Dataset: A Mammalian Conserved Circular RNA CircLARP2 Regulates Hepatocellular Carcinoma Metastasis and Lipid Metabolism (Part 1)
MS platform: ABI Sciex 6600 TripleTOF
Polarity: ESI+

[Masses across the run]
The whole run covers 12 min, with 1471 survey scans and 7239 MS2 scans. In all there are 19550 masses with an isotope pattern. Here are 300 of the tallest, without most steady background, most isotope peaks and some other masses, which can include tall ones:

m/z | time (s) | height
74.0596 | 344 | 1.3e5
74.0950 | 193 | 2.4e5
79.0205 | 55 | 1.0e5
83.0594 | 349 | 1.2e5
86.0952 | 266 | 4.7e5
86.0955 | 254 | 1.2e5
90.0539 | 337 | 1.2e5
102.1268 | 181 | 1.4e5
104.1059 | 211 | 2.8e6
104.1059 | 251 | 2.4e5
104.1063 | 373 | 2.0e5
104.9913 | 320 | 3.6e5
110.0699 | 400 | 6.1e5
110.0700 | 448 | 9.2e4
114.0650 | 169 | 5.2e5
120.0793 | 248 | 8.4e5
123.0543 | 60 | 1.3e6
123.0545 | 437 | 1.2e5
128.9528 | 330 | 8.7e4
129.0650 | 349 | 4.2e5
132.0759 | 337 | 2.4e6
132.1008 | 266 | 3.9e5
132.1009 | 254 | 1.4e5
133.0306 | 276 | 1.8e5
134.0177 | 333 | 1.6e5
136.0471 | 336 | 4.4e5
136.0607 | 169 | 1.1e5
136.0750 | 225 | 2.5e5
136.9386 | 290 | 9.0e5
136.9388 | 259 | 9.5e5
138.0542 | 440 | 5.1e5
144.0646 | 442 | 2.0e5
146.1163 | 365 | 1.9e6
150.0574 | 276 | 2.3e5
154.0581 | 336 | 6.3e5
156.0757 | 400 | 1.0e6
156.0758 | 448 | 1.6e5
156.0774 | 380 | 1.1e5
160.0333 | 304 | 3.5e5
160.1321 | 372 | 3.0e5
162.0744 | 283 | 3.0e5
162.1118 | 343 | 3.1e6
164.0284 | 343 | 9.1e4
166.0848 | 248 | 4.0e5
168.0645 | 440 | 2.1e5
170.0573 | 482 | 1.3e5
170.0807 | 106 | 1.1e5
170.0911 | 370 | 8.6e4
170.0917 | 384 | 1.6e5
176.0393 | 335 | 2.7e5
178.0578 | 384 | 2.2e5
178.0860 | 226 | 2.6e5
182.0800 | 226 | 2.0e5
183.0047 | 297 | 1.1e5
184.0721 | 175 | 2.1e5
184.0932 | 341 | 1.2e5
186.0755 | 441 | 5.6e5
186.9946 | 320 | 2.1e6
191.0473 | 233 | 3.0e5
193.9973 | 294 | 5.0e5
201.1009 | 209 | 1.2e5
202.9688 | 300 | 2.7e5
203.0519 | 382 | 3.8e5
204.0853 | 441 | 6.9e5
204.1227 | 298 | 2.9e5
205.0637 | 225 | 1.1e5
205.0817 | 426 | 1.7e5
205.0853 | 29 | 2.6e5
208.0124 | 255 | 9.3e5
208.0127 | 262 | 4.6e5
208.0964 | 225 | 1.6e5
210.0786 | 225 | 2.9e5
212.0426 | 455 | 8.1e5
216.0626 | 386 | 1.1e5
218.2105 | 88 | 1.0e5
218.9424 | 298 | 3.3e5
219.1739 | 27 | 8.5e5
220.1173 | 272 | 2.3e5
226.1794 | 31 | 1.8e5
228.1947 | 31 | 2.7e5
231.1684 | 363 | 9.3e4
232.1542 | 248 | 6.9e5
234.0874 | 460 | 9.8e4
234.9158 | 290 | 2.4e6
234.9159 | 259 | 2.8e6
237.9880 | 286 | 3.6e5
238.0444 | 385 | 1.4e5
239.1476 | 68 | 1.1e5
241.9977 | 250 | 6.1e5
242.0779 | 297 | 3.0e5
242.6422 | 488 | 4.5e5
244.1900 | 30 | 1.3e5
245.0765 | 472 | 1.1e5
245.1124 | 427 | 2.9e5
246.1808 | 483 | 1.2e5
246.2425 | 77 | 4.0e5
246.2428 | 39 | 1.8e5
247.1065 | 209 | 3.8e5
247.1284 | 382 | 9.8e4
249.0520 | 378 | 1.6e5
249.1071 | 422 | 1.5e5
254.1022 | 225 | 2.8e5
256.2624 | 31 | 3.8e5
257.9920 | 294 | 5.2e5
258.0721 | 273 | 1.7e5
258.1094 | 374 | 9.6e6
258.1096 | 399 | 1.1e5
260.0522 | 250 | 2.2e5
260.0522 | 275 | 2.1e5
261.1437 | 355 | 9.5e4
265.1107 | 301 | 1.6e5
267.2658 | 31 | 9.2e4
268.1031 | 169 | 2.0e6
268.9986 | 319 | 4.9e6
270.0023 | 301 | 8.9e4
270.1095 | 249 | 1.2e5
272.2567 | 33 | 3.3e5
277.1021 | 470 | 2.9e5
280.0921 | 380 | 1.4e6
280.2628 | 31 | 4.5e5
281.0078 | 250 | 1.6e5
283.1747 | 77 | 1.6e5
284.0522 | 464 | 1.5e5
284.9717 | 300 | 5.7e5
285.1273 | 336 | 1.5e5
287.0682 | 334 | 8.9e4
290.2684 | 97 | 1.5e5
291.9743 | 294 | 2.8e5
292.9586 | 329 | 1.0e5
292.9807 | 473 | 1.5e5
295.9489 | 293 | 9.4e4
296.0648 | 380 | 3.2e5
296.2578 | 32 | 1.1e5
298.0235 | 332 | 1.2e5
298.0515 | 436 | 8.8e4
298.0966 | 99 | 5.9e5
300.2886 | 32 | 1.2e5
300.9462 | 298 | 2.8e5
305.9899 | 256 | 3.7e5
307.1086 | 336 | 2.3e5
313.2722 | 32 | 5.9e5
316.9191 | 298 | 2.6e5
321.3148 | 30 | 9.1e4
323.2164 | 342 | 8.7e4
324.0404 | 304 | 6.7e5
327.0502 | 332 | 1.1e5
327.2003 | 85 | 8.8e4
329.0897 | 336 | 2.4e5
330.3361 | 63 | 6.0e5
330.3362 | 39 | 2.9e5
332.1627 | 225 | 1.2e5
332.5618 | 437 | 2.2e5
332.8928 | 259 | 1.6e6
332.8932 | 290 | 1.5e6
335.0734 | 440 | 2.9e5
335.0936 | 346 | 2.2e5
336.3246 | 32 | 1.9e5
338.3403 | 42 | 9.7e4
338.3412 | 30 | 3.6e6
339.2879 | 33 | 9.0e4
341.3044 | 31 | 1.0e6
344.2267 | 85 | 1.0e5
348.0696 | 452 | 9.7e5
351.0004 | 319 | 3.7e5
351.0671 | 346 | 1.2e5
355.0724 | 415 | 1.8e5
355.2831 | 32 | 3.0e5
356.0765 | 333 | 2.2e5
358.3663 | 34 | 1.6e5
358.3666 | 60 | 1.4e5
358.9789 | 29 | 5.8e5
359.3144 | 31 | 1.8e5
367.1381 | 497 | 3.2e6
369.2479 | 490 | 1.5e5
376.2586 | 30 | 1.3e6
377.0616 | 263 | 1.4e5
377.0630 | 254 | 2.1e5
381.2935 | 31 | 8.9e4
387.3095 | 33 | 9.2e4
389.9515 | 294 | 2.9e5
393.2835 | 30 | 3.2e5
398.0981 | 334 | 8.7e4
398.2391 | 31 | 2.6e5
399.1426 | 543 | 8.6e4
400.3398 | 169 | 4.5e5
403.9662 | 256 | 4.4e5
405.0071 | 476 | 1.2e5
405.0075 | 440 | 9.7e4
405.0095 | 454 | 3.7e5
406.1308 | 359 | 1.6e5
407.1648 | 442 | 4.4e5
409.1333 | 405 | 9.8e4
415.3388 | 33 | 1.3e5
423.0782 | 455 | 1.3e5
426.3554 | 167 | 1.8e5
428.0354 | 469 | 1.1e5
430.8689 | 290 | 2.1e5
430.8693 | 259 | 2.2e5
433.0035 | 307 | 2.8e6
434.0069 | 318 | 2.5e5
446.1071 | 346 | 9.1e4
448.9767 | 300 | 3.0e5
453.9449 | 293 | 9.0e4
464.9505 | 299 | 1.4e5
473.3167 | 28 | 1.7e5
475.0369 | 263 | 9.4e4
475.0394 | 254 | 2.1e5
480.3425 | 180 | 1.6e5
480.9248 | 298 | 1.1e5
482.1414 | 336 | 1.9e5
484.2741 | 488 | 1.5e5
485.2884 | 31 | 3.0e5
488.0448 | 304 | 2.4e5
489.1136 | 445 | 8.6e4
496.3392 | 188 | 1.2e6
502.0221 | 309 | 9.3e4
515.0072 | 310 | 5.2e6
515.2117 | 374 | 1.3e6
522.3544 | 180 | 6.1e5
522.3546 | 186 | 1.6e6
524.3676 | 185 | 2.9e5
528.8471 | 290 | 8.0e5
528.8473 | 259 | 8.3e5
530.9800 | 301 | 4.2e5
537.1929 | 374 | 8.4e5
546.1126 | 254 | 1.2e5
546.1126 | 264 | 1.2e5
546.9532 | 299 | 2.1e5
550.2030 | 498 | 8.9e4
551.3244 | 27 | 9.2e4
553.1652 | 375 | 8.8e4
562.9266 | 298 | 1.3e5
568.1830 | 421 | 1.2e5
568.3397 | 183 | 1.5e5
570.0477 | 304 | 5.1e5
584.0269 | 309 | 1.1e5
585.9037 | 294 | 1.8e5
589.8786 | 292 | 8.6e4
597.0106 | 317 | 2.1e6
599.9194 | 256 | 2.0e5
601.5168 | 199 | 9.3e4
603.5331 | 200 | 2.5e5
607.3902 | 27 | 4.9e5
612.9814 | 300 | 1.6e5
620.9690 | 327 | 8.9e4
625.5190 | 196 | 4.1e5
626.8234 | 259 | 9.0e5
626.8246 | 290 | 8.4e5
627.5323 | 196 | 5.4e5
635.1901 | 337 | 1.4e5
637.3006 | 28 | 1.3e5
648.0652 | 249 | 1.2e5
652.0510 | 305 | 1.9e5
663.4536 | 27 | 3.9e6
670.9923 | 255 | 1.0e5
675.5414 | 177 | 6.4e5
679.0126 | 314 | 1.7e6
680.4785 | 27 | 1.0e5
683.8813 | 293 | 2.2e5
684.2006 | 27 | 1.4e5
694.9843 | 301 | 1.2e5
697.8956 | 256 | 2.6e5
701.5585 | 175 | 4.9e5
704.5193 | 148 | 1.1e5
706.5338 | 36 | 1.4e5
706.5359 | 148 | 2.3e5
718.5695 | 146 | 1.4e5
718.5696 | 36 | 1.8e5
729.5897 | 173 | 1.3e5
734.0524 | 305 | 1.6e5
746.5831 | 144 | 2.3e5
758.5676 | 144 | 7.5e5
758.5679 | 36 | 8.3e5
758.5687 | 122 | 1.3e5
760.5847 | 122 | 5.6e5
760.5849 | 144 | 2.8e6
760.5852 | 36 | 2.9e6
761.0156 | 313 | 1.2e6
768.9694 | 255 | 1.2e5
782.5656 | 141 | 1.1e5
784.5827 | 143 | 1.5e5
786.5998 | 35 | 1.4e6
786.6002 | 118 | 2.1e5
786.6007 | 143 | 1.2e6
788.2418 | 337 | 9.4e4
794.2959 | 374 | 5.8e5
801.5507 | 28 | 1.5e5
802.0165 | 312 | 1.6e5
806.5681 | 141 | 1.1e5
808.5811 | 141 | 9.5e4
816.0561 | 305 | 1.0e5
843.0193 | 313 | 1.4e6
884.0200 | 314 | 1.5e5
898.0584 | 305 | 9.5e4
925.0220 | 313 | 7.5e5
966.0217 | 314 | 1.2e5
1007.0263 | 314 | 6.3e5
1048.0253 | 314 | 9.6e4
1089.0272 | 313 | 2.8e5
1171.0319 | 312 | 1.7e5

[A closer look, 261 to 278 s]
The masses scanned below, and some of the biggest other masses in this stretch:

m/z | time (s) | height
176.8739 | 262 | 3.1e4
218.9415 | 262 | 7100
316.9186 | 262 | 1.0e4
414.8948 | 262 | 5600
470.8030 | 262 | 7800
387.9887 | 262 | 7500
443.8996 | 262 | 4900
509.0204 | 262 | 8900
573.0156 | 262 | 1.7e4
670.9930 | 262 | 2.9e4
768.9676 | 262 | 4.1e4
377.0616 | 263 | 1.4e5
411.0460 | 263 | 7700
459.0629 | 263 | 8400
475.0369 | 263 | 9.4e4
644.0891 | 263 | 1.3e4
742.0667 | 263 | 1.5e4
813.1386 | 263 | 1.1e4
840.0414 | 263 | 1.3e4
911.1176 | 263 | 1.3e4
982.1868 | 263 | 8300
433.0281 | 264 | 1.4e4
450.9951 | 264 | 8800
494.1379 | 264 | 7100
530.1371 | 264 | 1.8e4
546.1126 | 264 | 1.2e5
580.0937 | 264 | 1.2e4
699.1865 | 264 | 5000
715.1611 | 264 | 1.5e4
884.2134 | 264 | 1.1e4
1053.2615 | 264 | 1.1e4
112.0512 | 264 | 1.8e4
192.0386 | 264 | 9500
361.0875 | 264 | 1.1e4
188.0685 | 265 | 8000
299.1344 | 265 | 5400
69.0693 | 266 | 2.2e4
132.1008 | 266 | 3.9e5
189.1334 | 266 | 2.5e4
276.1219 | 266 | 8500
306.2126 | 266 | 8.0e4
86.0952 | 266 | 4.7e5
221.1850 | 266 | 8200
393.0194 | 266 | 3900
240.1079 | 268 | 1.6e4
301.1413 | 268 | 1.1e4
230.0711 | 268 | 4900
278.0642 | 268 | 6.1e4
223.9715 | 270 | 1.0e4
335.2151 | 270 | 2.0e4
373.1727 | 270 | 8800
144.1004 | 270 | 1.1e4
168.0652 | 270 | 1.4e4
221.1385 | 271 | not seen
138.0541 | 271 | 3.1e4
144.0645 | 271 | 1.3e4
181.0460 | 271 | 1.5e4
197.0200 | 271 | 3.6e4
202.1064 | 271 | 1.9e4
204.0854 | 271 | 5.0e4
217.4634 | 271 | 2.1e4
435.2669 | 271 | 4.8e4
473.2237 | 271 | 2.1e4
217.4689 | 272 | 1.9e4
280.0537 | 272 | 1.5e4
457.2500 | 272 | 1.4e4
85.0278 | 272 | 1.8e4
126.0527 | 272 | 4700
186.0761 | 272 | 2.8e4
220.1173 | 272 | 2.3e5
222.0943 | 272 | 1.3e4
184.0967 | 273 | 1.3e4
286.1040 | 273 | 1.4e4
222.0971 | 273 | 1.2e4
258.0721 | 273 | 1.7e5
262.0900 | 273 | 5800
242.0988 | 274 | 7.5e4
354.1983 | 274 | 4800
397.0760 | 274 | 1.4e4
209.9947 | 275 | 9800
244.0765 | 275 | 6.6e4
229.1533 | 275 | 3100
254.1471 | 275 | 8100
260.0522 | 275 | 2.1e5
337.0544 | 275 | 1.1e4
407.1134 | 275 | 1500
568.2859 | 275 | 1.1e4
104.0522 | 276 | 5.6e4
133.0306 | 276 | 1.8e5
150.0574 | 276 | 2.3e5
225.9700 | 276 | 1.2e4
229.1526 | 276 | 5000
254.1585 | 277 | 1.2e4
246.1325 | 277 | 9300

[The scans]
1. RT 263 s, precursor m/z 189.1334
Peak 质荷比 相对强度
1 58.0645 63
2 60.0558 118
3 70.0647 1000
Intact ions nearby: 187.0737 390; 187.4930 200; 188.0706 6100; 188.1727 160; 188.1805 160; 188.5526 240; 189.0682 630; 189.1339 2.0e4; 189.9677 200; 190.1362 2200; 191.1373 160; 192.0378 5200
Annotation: Ion C7H17N4O2+, likely [M+H]+ of C7H16N4O2; structure open. Likely class: Carboxylic acids and derivatives.
Fragment ions: 70.0647: C4H8N+ | 58.0645: C3H8N+
Possible structures for C7H16N4O2 [M+H]+ (probability): Arginine methyl ester, COC(=O)C(N)CCCN=C(N)N, p=13% | something else, p=87%

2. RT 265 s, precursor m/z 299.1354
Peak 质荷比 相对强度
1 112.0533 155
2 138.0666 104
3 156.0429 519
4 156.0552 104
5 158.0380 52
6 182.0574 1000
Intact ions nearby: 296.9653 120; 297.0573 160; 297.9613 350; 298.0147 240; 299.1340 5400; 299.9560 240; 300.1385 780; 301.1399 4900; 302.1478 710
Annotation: Ranked ion formulas (unconfirmed): C10H24N2O6P+, score 0.14.

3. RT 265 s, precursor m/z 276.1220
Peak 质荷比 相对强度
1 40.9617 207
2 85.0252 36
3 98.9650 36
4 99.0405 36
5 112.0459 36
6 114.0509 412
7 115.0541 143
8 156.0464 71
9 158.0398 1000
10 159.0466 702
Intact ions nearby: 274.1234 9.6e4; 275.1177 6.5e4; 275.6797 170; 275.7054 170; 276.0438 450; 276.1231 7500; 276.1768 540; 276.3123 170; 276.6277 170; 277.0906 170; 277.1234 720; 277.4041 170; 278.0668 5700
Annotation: Ranked ion formulas (unconfirmed): C16H19FNS+, score 0.24.

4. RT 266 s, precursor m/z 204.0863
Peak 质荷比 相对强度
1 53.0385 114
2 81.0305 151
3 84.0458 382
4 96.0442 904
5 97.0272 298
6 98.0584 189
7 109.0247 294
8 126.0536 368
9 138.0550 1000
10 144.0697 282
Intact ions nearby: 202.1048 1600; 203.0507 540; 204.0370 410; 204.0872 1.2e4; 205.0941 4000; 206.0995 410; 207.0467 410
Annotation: Likely N-acetylglucosamine, CC(=O)NC1C(O)OC(CO)C(O)C1O or a close isomer (C8H15NO6, [M+H-H2O]+). Likely class: Organooxygen compounds.
Fragment ions: 138.0550: C7H8NO2+ | 126.0536: C6H8NO2+ loss of C2H6O3 | 97.0272: C5H5O2+ | 96.0442: C5H6NO+ | 53.0385: C4H5+
Possible structures (probability): N-acetylglucosamine, CC(=O)NC1C(O)OC(CO)C(O)C1O as [M+H-H2O]+, p=14% | N-Acetyl-D-Mannosamine, CC(=O)NC(C=O)C(O)C(O)C(O)CO as [M+H-H2O]+, p=12% | CC(=O)NC1C2OCC(O2)C(O)C1O as [M+H]+, p=10% | CC(=O)NC1C(O)C(O)OC(CO)C1O as [M+H-H2O]+, p=4% | something else, p=60%

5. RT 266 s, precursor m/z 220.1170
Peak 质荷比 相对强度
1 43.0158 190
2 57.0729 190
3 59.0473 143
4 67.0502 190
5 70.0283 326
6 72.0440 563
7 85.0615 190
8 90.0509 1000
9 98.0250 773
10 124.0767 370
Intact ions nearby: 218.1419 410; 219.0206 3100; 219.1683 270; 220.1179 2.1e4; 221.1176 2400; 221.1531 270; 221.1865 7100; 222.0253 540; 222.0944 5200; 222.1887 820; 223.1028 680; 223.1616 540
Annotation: Composition C9H18NO5+; not identified further. A better scan would help confirm this.

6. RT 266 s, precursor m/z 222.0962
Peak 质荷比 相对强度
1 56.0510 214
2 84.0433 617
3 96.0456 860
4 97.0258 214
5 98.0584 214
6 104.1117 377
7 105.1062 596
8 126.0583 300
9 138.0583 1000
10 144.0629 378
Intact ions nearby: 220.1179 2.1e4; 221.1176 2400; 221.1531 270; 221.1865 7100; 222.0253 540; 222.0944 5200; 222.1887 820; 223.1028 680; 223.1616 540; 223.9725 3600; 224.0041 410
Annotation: Comes out with scan 4, and the two masses fit one molecule, C8H15NO6, as [M+H-H2O]+ there and [M+H]+ here. So this ion is probably C8H16NO6+.

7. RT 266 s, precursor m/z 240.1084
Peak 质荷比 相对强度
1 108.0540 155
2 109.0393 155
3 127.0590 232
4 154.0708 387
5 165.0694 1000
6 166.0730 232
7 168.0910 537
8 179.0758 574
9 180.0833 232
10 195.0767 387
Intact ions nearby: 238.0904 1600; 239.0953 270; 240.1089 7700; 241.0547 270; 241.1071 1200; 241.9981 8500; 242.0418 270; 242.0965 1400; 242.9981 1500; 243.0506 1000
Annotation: [M+H]+ of C9H13N5O3; best candidate, uncertain: Dihydrobiopterin, CC(O)C(O)C1=Nc2c([nH]c(N)nc2=O)NC1. Much of the strong signal is not assigned to this ion.

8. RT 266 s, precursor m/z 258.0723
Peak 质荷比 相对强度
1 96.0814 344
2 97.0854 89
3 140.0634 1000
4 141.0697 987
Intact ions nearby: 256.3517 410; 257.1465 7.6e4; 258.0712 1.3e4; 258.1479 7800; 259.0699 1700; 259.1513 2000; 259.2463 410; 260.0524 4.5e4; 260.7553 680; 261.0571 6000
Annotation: Elutes with scan 5, and the two masses fit one molecule, C9H17NO5, as [M+H]+ there and [M+K]+ here. That would make the ion C9H17KNO5+.

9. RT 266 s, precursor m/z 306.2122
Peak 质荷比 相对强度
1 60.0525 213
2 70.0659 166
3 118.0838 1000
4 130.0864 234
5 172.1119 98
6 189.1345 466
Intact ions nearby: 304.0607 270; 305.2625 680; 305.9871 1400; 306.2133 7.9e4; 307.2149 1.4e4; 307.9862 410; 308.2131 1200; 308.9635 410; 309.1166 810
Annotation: Fragments with one fitting formula: 70.0659 C4H8N+. Often a marker: 70.0659 (proline immonium); isomers are possible.

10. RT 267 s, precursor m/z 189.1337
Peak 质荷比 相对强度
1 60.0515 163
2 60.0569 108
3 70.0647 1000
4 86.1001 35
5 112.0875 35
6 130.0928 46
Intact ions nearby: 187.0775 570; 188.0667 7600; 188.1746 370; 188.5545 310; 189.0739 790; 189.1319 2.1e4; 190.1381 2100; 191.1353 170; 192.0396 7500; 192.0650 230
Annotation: Ion C7H17N4O2+, likely [M+H]+ of C7H16N4O2; structure open.
Fragment ions: 70.0647: C4H8N+
Possible structures for C7H16N4O2 [M+H]+ (probability): Arginine methyl ester, COC(=O)C(N)CCCN=C(N)N, p=13% | something else, p=87%

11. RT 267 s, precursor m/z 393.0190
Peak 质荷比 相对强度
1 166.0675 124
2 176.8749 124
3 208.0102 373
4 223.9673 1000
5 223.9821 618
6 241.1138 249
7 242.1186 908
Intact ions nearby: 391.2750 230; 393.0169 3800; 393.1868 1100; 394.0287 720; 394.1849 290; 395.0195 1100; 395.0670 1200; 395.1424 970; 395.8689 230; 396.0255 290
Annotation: Likely inorganic or metal-containing ion. A better scan would help confirm this.

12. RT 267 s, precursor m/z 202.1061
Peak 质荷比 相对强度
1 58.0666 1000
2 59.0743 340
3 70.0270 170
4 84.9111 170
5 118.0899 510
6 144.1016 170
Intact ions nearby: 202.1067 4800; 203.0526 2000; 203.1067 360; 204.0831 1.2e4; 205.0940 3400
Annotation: Ion formula probably C9H16NO4+. A better scan would help confirm this.

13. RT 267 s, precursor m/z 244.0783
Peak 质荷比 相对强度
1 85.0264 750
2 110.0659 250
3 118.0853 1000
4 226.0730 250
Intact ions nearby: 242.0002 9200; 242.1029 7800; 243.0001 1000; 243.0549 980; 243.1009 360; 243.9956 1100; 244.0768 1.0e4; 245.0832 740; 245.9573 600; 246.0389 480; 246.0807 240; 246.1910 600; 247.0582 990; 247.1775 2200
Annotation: Ion formula probably C8H15NNaO6+.
Fragment ions: 118.0853: C5H12NO2+ | 85.0264: C2H6NaO2+

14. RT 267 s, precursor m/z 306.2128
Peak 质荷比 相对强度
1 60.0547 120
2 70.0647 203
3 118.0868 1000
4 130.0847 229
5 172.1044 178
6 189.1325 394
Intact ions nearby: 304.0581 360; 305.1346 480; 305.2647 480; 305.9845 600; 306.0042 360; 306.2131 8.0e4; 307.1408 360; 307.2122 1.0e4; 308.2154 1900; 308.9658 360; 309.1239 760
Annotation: Fragments with one fitting formula: 118.0868 C5H12NO2+, 70.0647 C4H8N+. Often a marker: 70.0647 (proline immonium); isomers are possible.

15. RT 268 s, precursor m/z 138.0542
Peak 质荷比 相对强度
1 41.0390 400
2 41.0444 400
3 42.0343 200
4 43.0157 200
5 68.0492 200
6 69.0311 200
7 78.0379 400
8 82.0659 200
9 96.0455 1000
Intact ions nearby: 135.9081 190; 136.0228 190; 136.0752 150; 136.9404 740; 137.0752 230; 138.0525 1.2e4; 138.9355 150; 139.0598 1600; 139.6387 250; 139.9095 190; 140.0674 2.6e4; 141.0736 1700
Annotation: Appears at about the same time as scan 4, whose fragments include this mass, so it may be a piece broken off in the ion source. Without that clue: Composition C7H8NO2+; not identified further. Possibly formed in the source.
Fragment ions: 96.0455: C5H6NO+ loss of C2H2O | 82.0659: C5H8N+ loss of C2O2 | 68.0492: C4H6N+ loss of C3H2O2 | 42.0343: C2H4N+ loss of C5H4O2 | 41.0390: C3H5+ loss of C4H3NO2

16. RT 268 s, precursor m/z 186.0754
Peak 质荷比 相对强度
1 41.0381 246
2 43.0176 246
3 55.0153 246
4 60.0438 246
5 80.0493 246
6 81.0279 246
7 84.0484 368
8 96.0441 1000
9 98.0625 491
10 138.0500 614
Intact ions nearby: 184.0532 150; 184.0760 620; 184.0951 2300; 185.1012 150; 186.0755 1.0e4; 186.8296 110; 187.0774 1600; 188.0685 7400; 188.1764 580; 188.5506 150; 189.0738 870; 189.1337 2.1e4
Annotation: Ion C8H12NO4+, likely [M+H]+ of C8H11NO4; structure open. Much of the strong signal is not assigned to this ion.

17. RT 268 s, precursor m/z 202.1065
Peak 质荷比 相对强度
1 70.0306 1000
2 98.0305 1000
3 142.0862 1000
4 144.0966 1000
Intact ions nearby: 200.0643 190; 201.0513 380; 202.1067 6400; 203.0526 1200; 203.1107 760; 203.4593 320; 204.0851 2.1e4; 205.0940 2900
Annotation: Ion formula probably C9H16NO4+. A better scan would help confirm this. Much of the strong signal is not assigned to this ion.

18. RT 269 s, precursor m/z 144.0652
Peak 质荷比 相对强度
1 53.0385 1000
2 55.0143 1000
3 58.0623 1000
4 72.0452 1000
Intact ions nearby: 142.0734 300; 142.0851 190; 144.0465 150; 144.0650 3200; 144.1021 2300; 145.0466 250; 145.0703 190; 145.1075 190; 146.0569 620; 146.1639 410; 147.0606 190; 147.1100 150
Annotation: Composition C6H10NO3+; not identified further. Possibly formed in the source.
Fragment ions: 72.0452: C3H6NO+ loss of C3H4O2 | 53.0385: C4H5+ loss of C2H5NO3

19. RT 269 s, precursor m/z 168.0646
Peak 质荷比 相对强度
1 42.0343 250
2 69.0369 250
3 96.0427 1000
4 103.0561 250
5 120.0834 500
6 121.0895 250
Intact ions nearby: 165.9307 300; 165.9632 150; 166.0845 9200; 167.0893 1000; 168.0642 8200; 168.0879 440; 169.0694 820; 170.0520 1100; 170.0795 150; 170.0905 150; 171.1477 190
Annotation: Composition C8H10NO3+; not identified further. A better scan would help confirm this. Much of the strong signal is not assigned to this ion.

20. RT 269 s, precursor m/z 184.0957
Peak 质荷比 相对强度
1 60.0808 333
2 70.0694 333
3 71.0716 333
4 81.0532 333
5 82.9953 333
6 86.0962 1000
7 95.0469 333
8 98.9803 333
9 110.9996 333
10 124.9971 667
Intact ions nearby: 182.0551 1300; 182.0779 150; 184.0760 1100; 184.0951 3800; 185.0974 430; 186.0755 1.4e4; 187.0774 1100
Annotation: Ion formula probably C9H14NO3+. Another ion of the same compound would help confirm this. Much of the strong signal is not assigned to this ion.

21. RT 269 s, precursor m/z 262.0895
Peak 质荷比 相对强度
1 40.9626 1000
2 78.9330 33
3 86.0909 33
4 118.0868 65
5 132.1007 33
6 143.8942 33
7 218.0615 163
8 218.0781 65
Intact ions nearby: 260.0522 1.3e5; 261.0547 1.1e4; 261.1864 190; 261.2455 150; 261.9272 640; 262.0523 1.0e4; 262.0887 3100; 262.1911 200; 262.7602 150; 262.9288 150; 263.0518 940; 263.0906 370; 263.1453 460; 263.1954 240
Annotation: Composition C9H13N5NaO3+; not identified further. Another ion of the same compound would help confirm this. Much of the strong signal is not assigned to this ion. The spectrum may be mixed.

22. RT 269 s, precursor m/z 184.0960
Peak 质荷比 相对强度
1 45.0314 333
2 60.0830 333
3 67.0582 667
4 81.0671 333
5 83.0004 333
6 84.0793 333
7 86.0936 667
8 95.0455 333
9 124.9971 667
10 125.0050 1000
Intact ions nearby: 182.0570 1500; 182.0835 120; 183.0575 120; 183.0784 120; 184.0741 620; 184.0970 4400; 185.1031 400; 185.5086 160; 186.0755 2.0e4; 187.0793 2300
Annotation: Ion formula probably C9H14NO3+. Another ion of the same compound would help confirm this. Much of the strong signal is not assigned to this ion.

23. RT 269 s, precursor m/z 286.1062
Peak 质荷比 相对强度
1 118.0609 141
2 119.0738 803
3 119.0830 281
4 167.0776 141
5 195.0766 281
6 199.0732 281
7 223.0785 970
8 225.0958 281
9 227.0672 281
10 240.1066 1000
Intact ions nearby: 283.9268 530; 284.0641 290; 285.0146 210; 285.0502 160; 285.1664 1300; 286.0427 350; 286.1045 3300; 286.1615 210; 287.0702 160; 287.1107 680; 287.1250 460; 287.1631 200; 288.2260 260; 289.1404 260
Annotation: Composition C16H16NO4+; not identified further. A better scan would help confirm this. Much of the strong signal is not assigned to this ion.

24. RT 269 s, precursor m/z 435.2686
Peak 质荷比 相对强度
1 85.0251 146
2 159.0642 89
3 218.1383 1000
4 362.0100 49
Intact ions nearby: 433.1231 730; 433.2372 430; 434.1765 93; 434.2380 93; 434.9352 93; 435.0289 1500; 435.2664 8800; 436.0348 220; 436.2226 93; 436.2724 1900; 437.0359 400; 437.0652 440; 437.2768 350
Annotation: Composition C20H39N2O8+; not identified further. Likely class: Fatty Acyls.
Fragment ions: 218.1383: C10H20NO4+ | 159.0642: C7H11O4+

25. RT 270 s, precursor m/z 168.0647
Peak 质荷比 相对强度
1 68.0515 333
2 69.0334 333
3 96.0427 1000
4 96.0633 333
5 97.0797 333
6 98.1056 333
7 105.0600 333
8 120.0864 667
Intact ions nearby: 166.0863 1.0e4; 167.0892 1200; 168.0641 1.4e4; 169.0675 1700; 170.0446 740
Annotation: Ion formula probably C8H10NO3+. A better scan would help confirm this. Much of the strong signal is not assigned to this ion.

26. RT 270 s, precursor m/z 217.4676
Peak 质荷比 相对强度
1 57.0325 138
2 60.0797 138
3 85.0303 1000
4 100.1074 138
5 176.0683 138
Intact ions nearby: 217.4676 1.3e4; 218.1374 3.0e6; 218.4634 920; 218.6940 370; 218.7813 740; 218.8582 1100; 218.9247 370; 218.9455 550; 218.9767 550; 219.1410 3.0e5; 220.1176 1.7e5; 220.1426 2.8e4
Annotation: Not annotated. The spectrum may be mixed.

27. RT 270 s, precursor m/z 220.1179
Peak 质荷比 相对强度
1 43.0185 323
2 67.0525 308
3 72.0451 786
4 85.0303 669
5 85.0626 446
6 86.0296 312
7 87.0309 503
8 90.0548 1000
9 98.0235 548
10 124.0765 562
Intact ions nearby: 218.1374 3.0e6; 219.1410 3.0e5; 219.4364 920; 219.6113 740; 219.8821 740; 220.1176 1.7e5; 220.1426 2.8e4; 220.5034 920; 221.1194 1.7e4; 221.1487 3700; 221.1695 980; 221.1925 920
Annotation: [M+H]+, C9H17NO5, CC(C)(CO)C(O)C(=O)NCCC(=O)O, pantothenic acid [level 2].
Fragment ions: 124.0765: C7H10NO+ | 98.0235: C4H4NO2+ | 90.0548: C3H8NO2+ | 72.0451: C3H6NO+ | 43.0185: C2H3O+

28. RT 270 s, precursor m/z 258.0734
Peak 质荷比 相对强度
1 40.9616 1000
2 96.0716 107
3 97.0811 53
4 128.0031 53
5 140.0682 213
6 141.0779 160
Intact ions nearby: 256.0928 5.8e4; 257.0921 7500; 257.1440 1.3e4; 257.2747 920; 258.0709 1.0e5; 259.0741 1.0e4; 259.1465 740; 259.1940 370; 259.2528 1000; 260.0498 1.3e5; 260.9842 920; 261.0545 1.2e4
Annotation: Elutes with scan 27, and together they fit one molecule, C9H17NO5, as [M+H]+ there and [M+K]+ here. That would make the ion C9H17KNO5+.

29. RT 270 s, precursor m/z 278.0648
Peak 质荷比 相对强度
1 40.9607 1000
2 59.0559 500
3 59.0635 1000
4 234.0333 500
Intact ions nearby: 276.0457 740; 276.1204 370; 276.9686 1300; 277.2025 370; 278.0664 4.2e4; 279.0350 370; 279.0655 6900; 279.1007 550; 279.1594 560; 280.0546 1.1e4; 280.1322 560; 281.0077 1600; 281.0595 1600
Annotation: Appears at about the same time as scan 7, and the two masses fit one molecule, C9H13N5O3, as [M+H]+ there and [M+K]+ here. The ion is then C9H13KN5O3+.

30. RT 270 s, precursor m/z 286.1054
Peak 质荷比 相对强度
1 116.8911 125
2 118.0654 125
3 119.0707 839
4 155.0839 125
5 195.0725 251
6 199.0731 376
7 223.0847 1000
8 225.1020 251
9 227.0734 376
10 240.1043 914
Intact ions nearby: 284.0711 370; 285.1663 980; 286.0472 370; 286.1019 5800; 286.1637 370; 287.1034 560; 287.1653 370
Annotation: Ion formula probably C16H16NO4+. A better scan would help confirm this.

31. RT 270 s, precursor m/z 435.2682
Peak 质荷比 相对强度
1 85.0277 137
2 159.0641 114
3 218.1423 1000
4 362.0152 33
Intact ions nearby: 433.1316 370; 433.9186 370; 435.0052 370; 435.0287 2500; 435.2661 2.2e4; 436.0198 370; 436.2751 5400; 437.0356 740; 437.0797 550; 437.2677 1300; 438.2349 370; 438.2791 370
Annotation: Composition C20H39N2O8+; not identified further.
Fragment ions: 159.0641: C7H11O4+ | 85.0277: C4H5O2+

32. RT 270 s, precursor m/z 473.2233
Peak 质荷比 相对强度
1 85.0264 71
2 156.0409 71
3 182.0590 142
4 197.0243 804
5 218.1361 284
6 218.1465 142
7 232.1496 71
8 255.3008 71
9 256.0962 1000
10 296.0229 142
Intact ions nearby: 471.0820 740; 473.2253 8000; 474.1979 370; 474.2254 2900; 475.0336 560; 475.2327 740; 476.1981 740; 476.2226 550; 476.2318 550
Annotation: Appears at about the same time as scan 24, and the two masses fit one molecule, C20H38N2O8, as [M+H]+ there and [M+K]+ here. So this ion is probably C20H38KN2O8+.
Fragment ions: 156.0409: C5H11KNO2+

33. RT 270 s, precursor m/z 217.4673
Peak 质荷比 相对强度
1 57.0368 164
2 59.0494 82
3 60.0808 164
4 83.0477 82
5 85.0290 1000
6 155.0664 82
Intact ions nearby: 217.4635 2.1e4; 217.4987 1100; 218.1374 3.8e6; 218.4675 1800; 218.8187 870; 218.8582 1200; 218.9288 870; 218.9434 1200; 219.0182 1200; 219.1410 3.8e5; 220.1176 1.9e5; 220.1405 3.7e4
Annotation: Unknown.

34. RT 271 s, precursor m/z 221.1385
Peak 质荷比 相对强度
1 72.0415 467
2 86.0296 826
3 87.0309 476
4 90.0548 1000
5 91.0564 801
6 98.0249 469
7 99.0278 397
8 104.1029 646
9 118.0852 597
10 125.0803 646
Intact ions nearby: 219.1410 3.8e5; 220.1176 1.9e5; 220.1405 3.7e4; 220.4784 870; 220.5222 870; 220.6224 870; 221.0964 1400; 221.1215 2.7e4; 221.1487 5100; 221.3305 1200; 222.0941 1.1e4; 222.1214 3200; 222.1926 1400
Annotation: No annotation.

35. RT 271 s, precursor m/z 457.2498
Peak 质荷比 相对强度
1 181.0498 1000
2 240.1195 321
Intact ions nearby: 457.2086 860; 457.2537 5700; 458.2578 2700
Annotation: Elutes with scan 24, and together they fit one molecule, C20H38N2O8, as [M+H]+ there and [M+Na]+ here. That would make the ion C20H38N2NaO8+.
Fragment ions: 240.1195: C10H19NNaO4+ | 181.0498: C9H9O4+

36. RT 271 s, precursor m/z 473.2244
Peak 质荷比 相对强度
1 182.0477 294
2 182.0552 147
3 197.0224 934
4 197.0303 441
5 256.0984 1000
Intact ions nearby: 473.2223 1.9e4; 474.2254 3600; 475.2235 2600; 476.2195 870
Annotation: Appears at about the same time as scan 24, and together they fit one molecule, C20H38N2O8, as [M+H]+ there and [M+K]+ here. So this ion is probably C20H38KN2O8+.
Fragment ions: 256.0984: C15H14NO3+ | 197.0303: C5H9O8+

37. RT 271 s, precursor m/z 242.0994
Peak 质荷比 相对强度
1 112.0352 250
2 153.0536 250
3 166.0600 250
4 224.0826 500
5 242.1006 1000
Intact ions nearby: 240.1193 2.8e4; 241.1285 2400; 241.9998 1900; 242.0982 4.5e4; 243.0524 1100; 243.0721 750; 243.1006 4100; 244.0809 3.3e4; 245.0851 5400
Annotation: Appears at about the same time as scan 27, and together they fit one molecule, C9H17NO5, as [M+H]+ there and [M+Na]+ here. Likely pantothenic acid, CC(C)(CO)C(O)C(=O)NCCC(=O)O (C9H17NO5, [M+Na]+).

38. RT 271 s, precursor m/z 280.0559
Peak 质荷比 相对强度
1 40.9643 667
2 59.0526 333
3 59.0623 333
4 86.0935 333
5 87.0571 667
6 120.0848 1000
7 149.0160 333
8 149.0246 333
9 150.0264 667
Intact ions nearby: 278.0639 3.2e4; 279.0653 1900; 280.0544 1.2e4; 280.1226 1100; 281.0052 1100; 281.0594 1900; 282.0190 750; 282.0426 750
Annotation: Ion formula probably C9H16KNNaO5+. Another ion of the same compound would help confirm this. Much of the strong signal is not assigned to this ion.

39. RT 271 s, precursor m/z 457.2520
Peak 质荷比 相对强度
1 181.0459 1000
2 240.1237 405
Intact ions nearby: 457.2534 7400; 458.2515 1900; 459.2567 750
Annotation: Appears at about the same time as scan 24, and together they fit one molecule, C20H38N2O8, as [M+H]+ there and [M+Na]+ here. That would make the ion C20H38N2NaO8+.
Fragment ions: 240.1237: C12H18NO4+

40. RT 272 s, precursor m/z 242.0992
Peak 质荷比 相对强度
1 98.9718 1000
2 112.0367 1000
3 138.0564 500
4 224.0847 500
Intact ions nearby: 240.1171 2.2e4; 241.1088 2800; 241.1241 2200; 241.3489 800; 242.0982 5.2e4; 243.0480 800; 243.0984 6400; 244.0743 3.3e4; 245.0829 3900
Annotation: Appears at about the same time as scan 27, and together they fit one molecule, C9H17NO5, as [M+H]+ there and [M+Na]+ here. So this ion is probably C9H17NNaO5+.

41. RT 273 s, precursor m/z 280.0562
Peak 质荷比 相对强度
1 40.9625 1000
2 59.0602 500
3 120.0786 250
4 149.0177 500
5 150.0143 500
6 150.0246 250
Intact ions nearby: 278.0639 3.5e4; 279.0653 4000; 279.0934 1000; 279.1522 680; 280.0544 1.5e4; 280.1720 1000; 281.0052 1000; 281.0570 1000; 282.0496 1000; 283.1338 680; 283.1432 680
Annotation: Ion formula probably C9H16KNNaO5+. Another ion of the same compound would help confirm this. Much of the strong signal is not assigned to this ion.

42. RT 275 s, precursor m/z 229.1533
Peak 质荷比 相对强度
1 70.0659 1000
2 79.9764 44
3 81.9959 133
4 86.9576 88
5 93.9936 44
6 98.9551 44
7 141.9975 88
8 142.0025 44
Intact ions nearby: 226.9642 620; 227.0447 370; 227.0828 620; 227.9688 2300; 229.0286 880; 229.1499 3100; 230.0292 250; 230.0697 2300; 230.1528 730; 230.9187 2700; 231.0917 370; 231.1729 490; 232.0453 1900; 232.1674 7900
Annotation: Ranked ion formulas (unconfirmed): C11H21N2O3+, score 0.22.

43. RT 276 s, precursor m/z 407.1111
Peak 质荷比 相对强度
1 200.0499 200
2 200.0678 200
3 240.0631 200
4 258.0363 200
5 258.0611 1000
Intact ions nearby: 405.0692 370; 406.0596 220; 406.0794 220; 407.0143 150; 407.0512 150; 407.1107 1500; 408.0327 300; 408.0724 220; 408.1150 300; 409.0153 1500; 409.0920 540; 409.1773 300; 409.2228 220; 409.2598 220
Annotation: Ranked ion formulas (unconfirmed): C15H23N2O9S+, score 0.10; C18H19N2O9+, score 0.08.

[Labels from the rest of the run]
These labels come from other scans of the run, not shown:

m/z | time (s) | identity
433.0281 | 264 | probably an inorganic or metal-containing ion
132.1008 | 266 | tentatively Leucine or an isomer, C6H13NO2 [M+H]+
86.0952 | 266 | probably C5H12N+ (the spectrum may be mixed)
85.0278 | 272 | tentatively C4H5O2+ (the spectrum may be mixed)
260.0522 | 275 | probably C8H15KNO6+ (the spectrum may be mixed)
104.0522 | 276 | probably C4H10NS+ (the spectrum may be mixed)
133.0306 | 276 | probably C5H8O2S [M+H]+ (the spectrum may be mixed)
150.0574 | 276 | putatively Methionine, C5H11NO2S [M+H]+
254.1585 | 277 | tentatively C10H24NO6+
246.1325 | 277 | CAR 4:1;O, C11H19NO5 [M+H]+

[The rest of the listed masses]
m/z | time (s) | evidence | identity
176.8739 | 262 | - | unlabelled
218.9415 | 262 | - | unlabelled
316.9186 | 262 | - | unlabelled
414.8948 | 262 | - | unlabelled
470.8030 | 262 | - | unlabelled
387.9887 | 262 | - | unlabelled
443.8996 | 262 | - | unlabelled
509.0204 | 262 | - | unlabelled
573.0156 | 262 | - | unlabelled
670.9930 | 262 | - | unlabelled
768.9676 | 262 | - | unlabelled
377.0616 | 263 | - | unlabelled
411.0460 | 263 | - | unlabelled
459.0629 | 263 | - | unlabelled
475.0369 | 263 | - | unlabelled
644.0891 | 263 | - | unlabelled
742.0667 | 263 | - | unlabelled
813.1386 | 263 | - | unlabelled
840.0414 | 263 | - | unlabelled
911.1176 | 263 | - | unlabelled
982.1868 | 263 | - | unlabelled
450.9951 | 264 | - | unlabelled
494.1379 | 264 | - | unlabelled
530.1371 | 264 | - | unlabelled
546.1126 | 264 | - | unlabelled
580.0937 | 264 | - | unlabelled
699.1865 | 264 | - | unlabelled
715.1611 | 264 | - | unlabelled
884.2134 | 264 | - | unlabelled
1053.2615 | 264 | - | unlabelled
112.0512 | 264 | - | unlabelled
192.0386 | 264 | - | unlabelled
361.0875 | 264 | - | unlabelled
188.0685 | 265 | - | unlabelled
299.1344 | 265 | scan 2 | unlabelled
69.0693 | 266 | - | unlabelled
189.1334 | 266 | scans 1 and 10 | probably C7H16N4O2 [M+H]+
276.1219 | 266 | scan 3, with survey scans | probably an isotope peak of 273.1202
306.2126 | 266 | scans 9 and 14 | unlabelled
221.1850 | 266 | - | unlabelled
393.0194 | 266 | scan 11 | probably an inorganic or metal-containing ion
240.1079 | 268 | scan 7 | tentatively Dihydrobiopterin, C9H13N5O3 [M+H]+ (the spectrum may be mixed)
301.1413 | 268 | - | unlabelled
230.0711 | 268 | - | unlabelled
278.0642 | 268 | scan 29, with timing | probably [M+K]+ of the molecule that gives 240.1079 (tentatively Dihydrobiopterin)
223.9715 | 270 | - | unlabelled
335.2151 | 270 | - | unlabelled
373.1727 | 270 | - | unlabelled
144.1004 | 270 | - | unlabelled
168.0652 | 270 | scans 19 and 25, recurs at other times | probably C8H10NO3+ (the spectrum may be mixed) (perhaps background, or a peak's tail)
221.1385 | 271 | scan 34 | unlabelled
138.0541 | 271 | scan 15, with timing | C7H8NO2+, probably an in-source fragment of the molecule that gives 204.0854 (likely N-acetylglucosamine or an isomer)
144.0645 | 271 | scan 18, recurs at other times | C6H10NO3+ (perhaps background, or a peak's tail)
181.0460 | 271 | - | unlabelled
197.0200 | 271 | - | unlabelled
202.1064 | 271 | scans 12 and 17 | tentatively C9H16NO4+
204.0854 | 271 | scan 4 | likely N-acetylglucosamine or an isomer, C8H15NO6 [M+H-H2O]+
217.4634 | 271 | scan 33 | unlabelled
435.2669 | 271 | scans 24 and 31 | C20H39N2O8+, which with 457.2500 and 473.2237 fits [M+H]+ of C20H38N2O8
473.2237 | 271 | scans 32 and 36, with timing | probably [M+K]+ of the molecule that gives 435.2669 (C20H38N2O8)
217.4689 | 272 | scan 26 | unlabelled
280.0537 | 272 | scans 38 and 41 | tentatively C9H16KNNaO5+ (the spectrum may be mixed)
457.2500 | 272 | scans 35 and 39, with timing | probably [M+Na]+ of the molecule that gives 435.2669 (C20H38N2O8)
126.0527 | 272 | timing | probably an in-source fragment of the molecule that gives 204.0854 (likely N-acetylglucosamine or an isomer)
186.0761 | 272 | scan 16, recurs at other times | probably C8H11NO4 [M+H]+ (the spectrum may be mixed) (perhaps background, or a peak's tail)
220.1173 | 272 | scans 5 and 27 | putatively pantothenic acid, C9H17NO5 [M+H]+
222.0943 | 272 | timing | probably [M+H]+ of the molecule that gives 204.0854 (likely N-acetylglucosamine or an isomer)
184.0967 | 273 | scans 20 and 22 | tentatively C9H14NO3+ (the spectrum may be mixed)
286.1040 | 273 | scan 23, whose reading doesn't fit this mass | unlabelled
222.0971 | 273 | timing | probably [M+H]+ of the molecule that gives 260.0522 (C8H15NO6)
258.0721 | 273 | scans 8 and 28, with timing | probably [M+K]+ of the molecule that gives 220.1173 (putatively pantothenic acid)
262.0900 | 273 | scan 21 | probably C9H13N5NaO3+ (the spectrum may be mixed)
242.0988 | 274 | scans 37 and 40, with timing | probably [M+Na]+ of the molecule that gives 220.1173 (putatively pantothenic acid)
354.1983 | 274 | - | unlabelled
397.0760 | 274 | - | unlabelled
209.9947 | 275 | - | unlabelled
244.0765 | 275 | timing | probably [M+Na]+ of the molecule that gives 260.0522 (C8H15NO6)
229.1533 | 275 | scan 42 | unlabelled
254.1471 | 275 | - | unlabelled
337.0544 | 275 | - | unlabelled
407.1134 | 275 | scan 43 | unlabelled
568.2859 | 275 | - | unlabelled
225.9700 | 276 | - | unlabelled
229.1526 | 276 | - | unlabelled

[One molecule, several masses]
- At 268 s, 2 masses probably come from one molecule, tentatively Dihydrobiopterin (C9H13N5O3): 240.1079 [M+H]+ and 278.0642 [M+K]+.
- At 271 s, 4 masses probably come from one molecule, likely N-acetylglucosamine or an isomer (C8H15NO6): 204.0854 [M+H-H2O]+, 222.0943 [M+H]+, 126.0527 fragment and 138.0541 fragment.
- At 271 s, 3 masses probably come from one molecule, C20H38N2O8: 435.2669 [M+H]+, 457.2500 [M+Na]+ and 473.2237 [M+K]+.
- At 272 s, 3 masses probably come from one molecule, putatively pantothenic acid (C9H17NO5): 220.1173 [M+H]+, 242.0988 [M+Na]+ and 258.0721 [M+K]+.
- At 275 s, 3 masses probably come from one molecule, C8H15NO6: 260.0522 [M+K]+, 222.0971 [M+H]+ and 244.0765 [M+Na]+.